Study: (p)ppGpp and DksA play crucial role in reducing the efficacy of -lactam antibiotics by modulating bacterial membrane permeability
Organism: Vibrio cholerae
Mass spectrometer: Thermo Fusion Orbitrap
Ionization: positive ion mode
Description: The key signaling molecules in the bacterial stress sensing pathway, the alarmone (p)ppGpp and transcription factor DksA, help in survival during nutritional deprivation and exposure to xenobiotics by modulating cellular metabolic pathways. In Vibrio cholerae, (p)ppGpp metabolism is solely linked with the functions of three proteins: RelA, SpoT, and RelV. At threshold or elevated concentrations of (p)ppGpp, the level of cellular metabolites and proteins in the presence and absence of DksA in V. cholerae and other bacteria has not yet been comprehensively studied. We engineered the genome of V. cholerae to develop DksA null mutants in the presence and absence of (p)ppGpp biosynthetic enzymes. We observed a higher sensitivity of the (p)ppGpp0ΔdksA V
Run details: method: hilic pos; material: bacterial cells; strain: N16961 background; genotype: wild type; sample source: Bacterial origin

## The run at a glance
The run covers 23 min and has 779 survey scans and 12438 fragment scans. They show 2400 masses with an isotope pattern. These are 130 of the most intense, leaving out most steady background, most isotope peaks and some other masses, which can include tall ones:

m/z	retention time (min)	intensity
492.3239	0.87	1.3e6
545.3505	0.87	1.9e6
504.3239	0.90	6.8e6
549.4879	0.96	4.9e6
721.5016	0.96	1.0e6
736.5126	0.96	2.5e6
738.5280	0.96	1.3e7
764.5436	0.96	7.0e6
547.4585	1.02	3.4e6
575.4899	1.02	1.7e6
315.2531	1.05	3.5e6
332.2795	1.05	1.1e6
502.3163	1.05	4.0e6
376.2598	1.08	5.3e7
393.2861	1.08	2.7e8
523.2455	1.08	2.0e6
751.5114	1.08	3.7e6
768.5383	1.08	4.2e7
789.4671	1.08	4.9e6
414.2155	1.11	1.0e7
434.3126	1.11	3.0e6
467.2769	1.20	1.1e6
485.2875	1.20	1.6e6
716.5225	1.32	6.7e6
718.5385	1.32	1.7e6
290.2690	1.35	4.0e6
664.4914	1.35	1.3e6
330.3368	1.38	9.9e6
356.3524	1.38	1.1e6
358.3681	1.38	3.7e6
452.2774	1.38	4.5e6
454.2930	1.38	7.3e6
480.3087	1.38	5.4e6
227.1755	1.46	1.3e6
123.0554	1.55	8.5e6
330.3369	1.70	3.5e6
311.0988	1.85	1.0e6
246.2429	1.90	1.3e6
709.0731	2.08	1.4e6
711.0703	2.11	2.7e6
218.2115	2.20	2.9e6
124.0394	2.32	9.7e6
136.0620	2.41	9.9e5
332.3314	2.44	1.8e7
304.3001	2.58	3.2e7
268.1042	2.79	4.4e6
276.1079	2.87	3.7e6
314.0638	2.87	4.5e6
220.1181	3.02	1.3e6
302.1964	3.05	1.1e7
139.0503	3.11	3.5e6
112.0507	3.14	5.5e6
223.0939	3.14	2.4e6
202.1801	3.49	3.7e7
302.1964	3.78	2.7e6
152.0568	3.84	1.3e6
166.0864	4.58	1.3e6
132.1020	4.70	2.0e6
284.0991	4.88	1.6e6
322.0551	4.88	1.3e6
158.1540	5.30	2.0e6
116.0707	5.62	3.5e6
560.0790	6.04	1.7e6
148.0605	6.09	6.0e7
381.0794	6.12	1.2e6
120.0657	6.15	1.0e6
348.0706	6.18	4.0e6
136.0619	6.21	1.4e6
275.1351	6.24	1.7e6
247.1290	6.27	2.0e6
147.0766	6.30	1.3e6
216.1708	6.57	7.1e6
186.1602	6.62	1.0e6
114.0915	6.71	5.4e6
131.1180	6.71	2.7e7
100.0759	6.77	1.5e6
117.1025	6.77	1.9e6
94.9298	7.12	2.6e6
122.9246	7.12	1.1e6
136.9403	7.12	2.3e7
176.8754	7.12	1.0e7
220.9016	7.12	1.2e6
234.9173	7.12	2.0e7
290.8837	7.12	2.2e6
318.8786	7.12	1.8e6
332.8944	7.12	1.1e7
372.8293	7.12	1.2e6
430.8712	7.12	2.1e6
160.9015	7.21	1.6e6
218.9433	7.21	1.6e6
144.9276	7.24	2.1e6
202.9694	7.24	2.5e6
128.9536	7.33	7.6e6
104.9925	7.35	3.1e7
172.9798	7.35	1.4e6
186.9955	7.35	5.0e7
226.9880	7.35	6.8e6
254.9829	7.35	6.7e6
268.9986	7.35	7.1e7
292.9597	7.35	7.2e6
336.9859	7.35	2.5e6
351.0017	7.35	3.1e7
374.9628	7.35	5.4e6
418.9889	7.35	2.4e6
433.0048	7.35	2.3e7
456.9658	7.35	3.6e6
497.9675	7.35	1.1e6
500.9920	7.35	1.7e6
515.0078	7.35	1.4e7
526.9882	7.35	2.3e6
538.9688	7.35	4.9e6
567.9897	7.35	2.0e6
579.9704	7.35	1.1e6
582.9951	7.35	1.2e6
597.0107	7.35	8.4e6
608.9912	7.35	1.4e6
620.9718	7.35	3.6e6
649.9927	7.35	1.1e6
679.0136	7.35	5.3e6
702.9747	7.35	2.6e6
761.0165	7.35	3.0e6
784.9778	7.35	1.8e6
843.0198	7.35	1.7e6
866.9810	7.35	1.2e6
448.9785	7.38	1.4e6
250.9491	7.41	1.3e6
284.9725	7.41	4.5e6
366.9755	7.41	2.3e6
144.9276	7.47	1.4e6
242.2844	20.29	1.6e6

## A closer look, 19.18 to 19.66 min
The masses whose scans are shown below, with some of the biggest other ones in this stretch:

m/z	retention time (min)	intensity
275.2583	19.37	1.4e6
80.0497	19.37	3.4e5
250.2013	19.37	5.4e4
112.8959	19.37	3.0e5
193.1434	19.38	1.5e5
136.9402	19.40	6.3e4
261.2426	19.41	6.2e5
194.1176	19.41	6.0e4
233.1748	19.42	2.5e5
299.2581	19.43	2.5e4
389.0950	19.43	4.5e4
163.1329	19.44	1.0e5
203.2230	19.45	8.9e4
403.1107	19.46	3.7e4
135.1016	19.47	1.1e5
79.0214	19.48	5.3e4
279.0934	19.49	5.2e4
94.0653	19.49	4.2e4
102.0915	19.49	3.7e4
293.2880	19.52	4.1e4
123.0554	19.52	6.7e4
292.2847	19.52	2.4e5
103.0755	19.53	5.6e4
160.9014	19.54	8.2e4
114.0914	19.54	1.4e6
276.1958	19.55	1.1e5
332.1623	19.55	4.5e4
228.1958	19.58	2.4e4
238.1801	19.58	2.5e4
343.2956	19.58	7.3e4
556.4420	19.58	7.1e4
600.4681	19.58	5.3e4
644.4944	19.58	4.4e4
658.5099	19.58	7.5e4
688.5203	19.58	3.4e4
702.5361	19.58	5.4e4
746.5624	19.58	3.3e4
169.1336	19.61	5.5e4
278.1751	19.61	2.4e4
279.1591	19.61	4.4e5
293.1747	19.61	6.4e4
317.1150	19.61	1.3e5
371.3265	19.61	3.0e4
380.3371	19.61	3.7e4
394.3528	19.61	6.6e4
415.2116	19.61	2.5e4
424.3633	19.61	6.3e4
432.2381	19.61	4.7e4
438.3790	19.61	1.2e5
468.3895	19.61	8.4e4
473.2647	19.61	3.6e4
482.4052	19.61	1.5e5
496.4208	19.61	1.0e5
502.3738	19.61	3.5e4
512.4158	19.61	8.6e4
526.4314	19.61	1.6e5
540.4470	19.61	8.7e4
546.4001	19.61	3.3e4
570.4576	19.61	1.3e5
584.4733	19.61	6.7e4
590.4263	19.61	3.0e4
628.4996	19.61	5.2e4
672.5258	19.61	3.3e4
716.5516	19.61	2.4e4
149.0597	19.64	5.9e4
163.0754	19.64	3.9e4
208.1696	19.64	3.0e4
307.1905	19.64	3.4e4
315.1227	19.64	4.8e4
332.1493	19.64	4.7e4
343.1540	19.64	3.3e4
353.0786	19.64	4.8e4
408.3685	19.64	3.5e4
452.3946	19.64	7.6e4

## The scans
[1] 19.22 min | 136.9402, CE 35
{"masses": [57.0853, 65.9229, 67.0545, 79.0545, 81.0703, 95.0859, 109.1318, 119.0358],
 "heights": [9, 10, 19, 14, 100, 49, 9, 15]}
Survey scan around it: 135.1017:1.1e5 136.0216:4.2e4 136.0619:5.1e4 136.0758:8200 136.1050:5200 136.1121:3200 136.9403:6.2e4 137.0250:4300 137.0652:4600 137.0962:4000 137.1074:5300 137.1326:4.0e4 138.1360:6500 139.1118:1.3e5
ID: Unknown. The spectrum may be mixed.

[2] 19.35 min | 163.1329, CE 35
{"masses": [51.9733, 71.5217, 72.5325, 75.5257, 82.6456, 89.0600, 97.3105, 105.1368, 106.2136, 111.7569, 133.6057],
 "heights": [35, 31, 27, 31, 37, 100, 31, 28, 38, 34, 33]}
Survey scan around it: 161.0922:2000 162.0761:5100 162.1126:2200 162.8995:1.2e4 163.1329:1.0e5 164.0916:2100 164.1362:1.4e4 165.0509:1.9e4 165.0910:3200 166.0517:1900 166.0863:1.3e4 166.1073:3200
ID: C8H19O3+; most likely C8H18O3 as [M+H]+. No structure assigned. Some main peaks are unassigned, so the spectrum may be mixed.

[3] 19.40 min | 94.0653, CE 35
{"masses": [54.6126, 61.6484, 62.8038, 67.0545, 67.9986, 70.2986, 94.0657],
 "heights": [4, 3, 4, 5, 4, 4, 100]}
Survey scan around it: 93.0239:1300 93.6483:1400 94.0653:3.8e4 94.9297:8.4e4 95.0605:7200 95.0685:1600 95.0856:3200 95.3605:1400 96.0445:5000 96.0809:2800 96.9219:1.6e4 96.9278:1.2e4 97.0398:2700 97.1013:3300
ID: Composition C6H8N+; not identified further. This scan alone may not settle the call.

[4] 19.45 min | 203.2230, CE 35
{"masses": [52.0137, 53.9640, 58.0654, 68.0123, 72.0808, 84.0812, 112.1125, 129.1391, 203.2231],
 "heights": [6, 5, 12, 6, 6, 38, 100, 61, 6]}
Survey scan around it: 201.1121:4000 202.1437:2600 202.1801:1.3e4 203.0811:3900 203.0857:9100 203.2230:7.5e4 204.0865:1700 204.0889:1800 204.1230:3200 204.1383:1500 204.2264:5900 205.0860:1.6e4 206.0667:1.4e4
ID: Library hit: Spermine; C10H26N4; [M+H]+; NCCCNCCCCNCCCN. Class: Organonitrogen compounds.
Peaks: 203.2231: C10H27N4+ precursor; 129.1391: C7H17N2+ (*CCCCNCCCN); 84.0812: C5H10N+; 72.0808: C4H10N+ (C6H17N3 lost); 58.0654: C3H8N+ (C7H19N3 lost)

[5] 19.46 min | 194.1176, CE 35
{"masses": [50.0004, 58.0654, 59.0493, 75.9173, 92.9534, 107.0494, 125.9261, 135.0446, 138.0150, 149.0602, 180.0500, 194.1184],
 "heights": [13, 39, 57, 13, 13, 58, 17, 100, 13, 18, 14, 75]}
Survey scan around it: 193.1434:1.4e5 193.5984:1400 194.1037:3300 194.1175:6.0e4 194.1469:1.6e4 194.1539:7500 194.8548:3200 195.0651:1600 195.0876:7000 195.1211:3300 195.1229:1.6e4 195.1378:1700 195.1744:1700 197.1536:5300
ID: Composition C11H16NO2+; not identified further.
Ranked candidates for C11H16NO2 [M]+: 33% (4-carboxyphenyl)methyl-trimethylazanium, C[N+](C)(C)Cc1ccc(C(=O)O)cc1; 67% other
Peaks: 194.1184: C11H16NO2+ precursor; 149.0602: C9H9O2+ (C2H7N lost); 135.0446: C8H7O2+ (C3H9N lost); 107.0494: C7H7O+ (C4H9NO lost); 59.0493: C3H7O+ (C8H9NO lost); 58.0654: C3H8N+ (C8H8O2 lost)

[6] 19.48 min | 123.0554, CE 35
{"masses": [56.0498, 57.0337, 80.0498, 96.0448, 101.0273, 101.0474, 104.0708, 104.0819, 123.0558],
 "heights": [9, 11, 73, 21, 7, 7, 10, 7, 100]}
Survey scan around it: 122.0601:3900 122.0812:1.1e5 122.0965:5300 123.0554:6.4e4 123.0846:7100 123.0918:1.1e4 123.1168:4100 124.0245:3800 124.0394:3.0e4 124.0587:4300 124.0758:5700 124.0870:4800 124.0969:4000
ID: Tentatively Nicotinamide, NC(=O)c1cccnc1 (C6H6N2O, [M+H]+).
Ranked candidates for C6H6N2O [M+H]+: 61% Nicotinamide, NC(=O)c1cccnc1; 28% Isonicotinamide, NC(=O)c1ccncc1; 3% 4H-pyrrolo[1,2-e][1,2,5]oxadiazine, C1=NOc2cccn2C1; 8% other
Peaks: 123.0558: C6H7N2O+ precursor; 96.0448: C5H6NO+ (HCN lost); 80.0498: C5H6N+ (HNCO lost); 57.0337: C3H5O+ (C3H2N2 lost); 56.0498: C3H6N+ (C3HNO lost)

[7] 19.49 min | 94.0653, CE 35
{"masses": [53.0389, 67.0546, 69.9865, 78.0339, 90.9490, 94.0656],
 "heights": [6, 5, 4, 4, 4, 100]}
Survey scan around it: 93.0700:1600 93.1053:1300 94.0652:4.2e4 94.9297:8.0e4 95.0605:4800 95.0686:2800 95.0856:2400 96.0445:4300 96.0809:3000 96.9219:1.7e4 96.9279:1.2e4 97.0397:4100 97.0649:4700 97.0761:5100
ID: Composition C6H8N+; not identified further.
Peaks: 94.0656: C6H8N+ precursor; 78.0339: C5H4N+ (CH4 lost); 67.0546: C5H7+ (HCN lost); 53.0389: C4H5+ (C2H3N lost)

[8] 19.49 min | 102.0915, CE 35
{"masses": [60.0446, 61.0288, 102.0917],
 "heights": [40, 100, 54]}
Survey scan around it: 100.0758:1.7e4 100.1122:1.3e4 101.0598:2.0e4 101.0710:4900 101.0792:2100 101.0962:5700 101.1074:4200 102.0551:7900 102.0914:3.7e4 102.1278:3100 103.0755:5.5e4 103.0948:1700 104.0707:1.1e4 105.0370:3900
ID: Composition C5H12NO+; not identified further. This scan alone may not settle the call.

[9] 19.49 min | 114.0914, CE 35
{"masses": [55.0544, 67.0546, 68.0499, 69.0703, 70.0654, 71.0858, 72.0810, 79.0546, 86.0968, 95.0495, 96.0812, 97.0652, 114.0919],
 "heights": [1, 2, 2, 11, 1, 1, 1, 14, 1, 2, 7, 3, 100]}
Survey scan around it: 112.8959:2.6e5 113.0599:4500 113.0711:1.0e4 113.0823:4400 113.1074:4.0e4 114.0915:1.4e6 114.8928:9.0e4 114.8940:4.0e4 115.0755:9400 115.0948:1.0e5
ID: Composition C6H12NO+; not identified further.
Peaks: 114.0919: C6H12NO+ precursor; 97.0652: C6H9O+ (NH3 lost); 96.0812: C6H10N+ (H2O lost); 86.0968: C5H12N+ (CO lost); 79.0546: C6H7+ (H2O + NH3 lost); 72.0810: C4H10N+ (C2H2O lost); 70.0654: C4H8N+ (C2H4O lost); 69.0703: C5H9+ (CH3NO lost); 68.0499: C4H6N+ (C2H6O lost); 67.0546: C5H7+ (CH5NO lost); 55.0544: C4H7+ (C2H5NO lost)

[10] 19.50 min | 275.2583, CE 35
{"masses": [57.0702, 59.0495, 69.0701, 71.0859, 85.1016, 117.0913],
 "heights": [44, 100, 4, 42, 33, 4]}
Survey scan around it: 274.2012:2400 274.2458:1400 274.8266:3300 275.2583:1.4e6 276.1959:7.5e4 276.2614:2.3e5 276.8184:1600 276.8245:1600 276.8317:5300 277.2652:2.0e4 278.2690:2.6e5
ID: C16H35O3+; most likely C16H34O3 as [M+H]+. No structure assigned.
Ranked candidates for C16H34O3 [M+H]+: 11% 1-(1-decoxypropan-2-yloxy)propan-2-ol, CCCCCCCCCCOCC(C)OCC(C)O; 8% CC(C)CCCC(C)CCOCC(C)OCC(C)O (in silico); 81% other
Peaks: 85.1016: C6H13+ (C10H22O3 lost); 71.0859: C5H11+; 59.0495: C3H7O+; 57.0702: C4H9+

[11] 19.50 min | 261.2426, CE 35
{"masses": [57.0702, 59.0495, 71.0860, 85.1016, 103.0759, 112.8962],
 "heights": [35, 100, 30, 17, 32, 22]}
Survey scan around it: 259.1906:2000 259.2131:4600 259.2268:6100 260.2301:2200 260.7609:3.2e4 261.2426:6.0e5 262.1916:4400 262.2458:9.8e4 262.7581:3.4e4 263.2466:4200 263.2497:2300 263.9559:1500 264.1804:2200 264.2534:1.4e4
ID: C15H33O3+; most likely C15H32O3 as [M+H]+. No structure assigned. Class: Organooxygen compounds.
Ranked candidates for C15H32O3 [M+H]+: 45% 1-[2-(2-methoxyethoxy)ethoxy]decane, CCCCCCCCCCOCCOCCOC; 55% other
Peaks: 103.0759: C5H11O2+ (C10H22O lost); 85.1016: C6H13+ (C9H20O3 lost); 71.0860: C5H11+ (C10H22O3 lost); 59.0495: C3H7O+; 57.0702: C4H9+

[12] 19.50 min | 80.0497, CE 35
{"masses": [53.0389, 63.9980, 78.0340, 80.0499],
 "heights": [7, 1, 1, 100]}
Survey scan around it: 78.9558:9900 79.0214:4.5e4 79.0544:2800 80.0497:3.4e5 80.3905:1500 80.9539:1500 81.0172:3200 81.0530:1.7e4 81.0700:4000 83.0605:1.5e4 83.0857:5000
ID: Composition C5H6N+; not identified further.
Peaks: 80.0499: C5H6N+ precursor; 53.0389: C4H5+ (HCN lost)

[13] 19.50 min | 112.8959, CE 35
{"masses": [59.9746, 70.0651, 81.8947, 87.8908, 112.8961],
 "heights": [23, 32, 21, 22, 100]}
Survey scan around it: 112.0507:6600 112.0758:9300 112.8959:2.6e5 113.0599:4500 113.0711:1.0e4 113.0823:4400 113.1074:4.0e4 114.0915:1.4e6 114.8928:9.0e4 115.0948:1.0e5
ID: Reads as inorganic or metal-containing ion.

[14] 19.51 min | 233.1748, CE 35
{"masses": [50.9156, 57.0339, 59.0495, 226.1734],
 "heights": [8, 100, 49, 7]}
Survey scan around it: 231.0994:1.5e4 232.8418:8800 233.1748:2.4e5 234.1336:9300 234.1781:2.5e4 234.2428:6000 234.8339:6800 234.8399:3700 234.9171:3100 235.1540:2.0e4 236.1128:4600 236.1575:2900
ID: Composition C12H25O4+; not identified further.
Ranked candidates: 10% Tetrapropylene glycol, CC(O)COC(C)COC(C)COC(C)CO as [M+H-H2O]+; 5% 3-[3-(3-prop-2-enoxypropoxy)propoxy]propan-1-ol, C=CCOCCCOCCCOCCCO as [M+H]+; 85% other
Peaks: 59.0495: C3H7O+ (C9H18O3 lost); 57.0339: C3H5O+ (C9H20O3 lost)

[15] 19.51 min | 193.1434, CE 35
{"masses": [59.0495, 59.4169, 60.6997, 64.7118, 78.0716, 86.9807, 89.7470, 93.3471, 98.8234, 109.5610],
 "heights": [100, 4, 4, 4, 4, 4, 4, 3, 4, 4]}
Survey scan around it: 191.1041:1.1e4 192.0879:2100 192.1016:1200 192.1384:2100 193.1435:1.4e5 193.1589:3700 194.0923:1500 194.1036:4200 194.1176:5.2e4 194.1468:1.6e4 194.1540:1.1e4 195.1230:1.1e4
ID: Composition C9H21O4+; not identified further.
Peaks: 59.0495: C3H7O+ (C6H14O3 lost)

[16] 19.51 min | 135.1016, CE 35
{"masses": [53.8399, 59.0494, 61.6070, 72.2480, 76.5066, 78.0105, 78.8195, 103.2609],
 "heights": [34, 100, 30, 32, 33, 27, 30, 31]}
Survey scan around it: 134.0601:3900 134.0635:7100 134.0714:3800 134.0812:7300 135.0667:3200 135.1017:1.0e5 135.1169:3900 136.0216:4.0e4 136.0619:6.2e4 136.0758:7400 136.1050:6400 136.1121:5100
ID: Composition C6H15O3+; not identified further. This scan alone may not settle the call. Some main peaks are unassigned, so the spectrum may be mixed.

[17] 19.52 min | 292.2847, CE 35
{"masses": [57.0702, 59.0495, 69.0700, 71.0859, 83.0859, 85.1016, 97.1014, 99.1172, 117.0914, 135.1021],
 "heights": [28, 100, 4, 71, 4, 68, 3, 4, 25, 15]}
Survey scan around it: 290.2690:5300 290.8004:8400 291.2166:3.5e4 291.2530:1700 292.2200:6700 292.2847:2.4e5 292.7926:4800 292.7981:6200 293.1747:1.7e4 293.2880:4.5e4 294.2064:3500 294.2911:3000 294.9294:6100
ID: C16H38NO3+; most likely C16H34O3 as [M+NH4]+. No structure assigned.
Peaks: 135.1021: C6H15O3+ (C10H23N lost); 117.0914: C6H13O2+; 99.1172: C7H15+; 85.1016: C6H13+; 83.0859: C6H11+; 71.0859: C5H11+; 69.0700: C5H9+; 59.0495: C3H7O+; 57.0702: C4H9+

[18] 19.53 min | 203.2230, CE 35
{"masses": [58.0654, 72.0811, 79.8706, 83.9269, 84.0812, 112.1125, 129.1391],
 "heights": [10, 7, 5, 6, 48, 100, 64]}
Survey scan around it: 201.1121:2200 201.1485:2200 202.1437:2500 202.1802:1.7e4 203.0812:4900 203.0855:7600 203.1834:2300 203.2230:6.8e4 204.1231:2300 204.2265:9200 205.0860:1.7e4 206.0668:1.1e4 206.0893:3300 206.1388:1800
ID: Spermine, C10H26N4, [M+H]+, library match (level 2). SMILES C(CN)CNCCCCNCCCN A positional isomer or stereoisomer could give the same spectrum. (Organonitrogen compounds).
Peaks: 129.1391: C7H17N2+ (*CCCCNCCCN); 84.0812: C5H10N+; 72.0811: C4H10N+ (C6H17N3 lost); 58.0654: C3H8N+ (C7H19N3 lost)

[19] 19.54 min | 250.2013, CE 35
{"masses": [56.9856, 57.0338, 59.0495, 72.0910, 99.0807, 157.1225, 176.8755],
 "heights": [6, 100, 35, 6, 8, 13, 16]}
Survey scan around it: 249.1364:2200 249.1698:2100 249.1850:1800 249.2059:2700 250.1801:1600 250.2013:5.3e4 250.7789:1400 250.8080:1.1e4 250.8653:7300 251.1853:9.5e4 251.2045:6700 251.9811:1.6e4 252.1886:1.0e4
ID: Best ion formula, uncertain: C12H28NO4+.
Peaks: 157.1225: C9H17O2+; 99.0807: C6H11O+; 59.0495: C3H7O+ (C9H21NO3 lost); 57.0338: C3H5O+

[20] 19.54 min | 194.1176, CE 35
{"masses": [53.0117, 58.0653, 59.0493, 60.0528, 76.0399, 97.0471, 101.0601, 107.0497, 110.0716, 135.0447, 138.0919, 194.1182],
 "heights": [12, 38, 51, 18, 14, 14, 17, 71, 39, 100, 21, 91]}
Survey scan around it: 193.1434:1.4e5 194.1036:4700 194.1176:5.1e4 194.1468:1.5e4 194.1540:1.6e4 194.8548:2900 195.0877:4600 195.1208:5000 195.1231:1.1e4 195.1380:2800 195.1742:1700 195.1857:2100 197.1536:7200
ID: Composition C11H16NO2+; not identified further.
Ranked candidates for C11H16NO2 [M]+: 33% (4-carboxyphenyl)methyl-trimethylazanium, C[N+](C)(C)Cc1ccc(C(=O)O)cc1; 67% other
Peaks: 194.1182: C11H16NO2+ precursor; 138.0919: C8H12NO+ (C3H4O lost); 135.0447: C8H7O2+ (C3H9N lost); 107.0497: C7H7O+ (C4H9NO lost); 101.0601: C5H9O2+ (C6H7N lost); 76.0399: C2H6NO2+ (C9H10 lost); 59.0493: C3H7O+ (C8H9NO lost); 58.0653: C3H8N+ (C8H8O2 lost)

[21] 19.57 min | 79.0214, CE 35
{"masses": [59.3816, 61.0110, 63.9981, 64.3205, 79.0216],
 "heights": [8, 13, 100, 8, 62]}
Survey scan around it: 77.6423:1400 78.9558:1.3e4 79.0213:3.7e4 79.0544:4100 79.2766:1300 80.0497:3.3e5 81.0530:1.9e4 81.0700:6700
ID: Tentatively Dimethyl sulfoxide, C[S+](C)[O-] (C2H6OS, [M+H]+).
Ranked candidates for C2H6OS [M+H]+: 69% Dimethyl sulfoxide, C[S+](C)[O-]; 31% other
Peaks: 79.0216: C2H7OS+ precursor; 61.0110: C2H5S+ (H2O lost)

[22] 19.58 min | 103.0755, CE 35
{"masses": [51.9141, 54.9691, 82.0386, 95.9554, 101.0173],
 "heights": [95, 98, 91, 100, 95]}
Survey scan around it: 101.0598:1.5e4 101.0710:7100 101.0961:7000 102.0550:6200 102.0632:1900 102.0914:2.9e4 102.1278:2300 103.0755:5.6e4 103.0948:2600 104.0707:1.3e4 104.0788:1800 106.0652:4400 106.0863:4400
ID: C5H11O2+; most likely C5H10O2 as [M+H]+. No structure assigned. Some main peaks are unassigned, so the spectrum may be mixed.

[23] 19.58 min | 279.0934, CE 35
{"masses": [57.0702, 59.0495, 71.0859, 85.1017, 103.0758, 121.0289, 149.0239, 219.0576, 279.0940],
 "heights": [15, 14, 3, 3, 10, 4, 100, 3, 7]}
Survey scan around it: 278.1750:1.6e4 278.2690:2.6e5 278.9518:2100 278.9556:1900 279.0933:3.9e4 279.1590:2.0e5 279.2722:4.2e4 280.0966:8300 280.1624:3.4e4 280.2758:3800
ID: Best ion formula, uncertain: C18H16OP+. Some main peaks are unassigned, so the spectrum may be mixed. The spectrum may be mixed.

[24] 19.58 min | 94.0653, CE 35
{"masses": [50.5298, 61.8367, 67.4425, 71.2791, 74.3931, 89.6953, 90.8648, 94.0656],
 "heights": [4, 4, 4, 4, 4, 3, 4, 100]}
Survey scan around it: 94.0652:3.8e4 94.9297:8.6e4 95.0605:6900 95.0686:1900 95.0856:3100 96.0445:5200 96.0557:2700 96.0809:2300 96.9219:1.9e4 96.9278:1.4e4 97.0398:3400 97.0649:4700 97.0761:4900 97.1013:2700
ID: Composition C6H8N+; not identified further. This scan alone may not settle the call.

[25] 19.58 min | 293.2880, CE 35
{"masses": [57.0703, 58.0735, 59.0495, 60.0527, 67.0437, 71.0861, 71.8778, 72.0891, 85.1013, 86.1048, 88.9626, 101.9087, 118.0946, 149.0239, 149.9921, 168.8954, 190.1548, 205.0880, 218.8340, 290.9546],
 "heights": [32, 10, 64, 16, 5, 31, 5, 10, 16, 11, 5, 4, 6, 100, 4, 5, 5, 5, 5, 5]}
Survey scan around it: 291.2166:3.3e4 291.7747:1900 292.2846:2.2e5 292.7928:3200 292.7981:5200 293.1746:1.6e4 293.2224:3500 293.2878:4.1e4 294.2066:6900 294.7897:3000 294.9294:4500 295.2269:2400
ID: C16H38NO3+; most likely C16H34O3 as [M+NH4]+. No structure assigned. What was isolated is the M+1 isotope of that ion.

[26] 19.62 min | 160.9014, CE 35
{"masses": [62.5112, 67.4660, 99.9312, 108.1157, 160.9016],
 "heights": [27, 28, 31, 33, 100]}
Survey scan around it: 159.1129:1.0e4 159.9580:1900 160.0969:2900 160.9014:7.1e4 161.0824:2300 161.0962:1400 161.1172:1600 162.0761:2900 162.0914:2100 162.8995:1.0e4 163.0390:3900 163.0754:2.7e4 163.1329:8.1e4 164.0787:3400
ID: Reads as inorganic or metal-containing ion. This scan alone may not settle the call.

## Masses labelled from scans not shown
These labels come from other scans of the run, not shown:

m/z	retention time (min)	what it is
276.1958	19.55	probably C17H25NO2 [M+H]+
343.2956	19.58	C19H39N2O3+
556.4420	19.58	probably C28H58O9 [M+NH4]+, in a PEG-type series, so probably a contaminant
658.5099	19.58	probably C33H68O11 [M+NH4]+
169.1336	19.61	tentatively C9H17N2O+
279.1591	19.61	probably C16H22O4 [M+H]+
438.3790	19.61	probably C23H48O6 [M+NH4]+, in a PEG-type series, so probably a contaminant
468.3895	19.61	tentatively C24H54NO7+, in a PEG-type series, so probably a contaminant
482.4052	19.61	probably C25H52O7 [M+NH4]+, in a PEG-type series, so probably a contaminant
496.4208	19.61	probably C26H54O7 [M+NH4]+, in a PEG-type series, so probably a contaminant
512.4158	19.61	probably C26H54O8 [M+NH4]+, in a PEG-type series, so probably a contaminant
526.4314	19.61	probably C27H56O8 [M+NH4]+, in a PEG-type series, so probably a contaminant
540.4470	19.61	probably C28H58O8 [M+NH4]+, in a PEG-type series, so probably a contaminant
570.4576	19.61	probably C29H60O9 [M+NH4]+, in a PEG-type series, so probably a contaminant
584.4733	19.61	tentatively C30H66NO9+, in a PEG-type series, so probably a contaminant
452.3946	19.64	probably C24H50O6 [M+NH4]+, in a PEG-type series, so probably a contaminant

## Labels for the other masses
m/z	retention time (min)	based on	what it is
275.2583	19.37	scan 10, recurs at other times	probably C16H34O3 [M+H]+ (perhaps background, or a peak's tail)
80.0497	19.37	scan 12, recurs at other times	C5H6N+ (perhaps background, or a peak's tail)
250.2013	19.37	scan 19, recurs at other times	tentatively C12H28NO4+ (perhaps background, or a peak's tail)
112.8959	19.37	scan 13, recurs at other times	probably an inorganic or metal-containing ion (perhaps background, or a peak's tail)
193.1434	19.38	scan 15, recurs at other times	C9H21O4+ (perhaps background, or a peak's tail)
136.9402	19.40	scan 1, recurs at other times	no label (perhaps background, or a peak's tail)
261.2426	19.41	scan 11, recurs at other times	probably C15H32O3 [M+H]+ (perhaps background, or a peak's tail)
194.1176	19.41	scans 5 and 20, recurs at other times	C11H16NO2+ (perhaps background, or a peak's tail)
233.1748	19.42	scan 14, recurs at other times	C12H25O4+ (perhaps background, or a peak's tail)
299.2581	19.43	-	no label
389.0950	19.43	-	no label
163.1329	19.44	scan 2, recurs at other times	probably C8H18O3 [M+H]+ (the spectrum may be mixed) (perhaps background, or a peak's tail)
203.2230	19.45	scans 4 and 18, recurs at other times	putatively Spermine, C10H26N4 [M+H]+ (perhaps background, or a peak's tail)
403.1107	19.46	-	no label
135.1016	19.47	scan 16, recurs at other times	probably C6H15O3+ (the spectrum may be mixed) (perhaps background, or a peak's tail)
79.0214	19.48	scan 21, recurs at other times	tentatively Dimethyl sulfoxide, C2H6OS [M+H]+, usually a lab contaminant (perhaps background, or a peak's tail)
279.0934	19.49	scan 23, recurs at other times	tentatively C18H16OP+ (the spectrum may be mixed) (perhaps background, or a peak's tail)
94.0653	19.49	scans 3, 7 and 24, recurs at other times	probably C6H8N+ (perhaps background, or a peak's tail)
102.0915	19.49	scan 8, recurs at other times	probably C5H12NO+ (perhaps background, or a peak's tail)
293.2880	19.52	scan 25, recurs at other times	perhaps an isotope peak of C16H38NO3+ (perhaps background, or a peak's tail)
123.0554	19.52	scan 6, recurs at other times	tentatively Nicotinamide, C6H6N2O [M+H]+ (perhaps background, or a peak's tail)
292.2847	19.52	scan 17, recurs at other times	probably C16H34O3 [M+NH4]+ (perhaps background, or a peak's tail)
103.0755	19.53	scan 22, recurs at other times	probably C5H10O2 [M+H]+ (the spectrum may be mixed) (perhaps background, or a peak's tail)
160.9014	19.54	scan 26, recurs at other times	probably an inorganic or metal-containing ion (perhaps background, or a peak's tail)
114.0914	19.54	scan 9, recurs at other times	C6H12NO+ (perhaps background, or a peak's tail)
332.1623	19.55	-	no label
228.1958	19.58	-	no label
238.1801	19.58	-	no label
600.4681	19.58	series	likely a PEG-type polymer or detergent, one of a series with steps of C2H4O
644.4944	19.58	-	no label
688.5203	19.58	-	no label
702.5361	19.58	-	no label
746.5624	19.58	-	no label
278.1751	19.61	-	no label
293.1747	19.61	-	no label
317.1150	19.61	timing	probably [M+K]+ of the molecule that gives 279.1591 (C16H22O4)
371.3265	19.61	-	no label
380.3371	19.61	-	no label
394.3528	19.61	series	likely a PEG-type polymer or detergent, one of a series with steps of C2H4O
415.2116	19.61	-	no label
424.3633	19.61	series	likely a PEG-type polymer or detergent, one of a series with steps of C2H4O
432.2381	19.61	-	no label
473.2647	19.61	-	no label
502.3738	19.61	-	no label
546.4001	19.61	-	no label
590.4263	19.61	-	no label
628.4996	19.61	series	likely a PEG-type polymer or detergent, one of a series with steps of C2H4O
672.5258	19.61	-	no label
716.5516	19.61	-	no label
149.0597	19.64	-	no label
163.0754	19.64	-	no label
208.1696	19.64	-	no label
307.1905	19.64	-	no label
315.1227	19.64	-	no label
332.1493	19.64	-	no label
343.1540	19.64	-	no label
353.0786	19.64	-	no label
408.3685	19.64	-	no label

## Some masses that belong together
- At 19.61 min, 2 masses probably come from one molecule, C16H22O4: 279.1591 [M+H]+ and 317.1150 [M+K]+.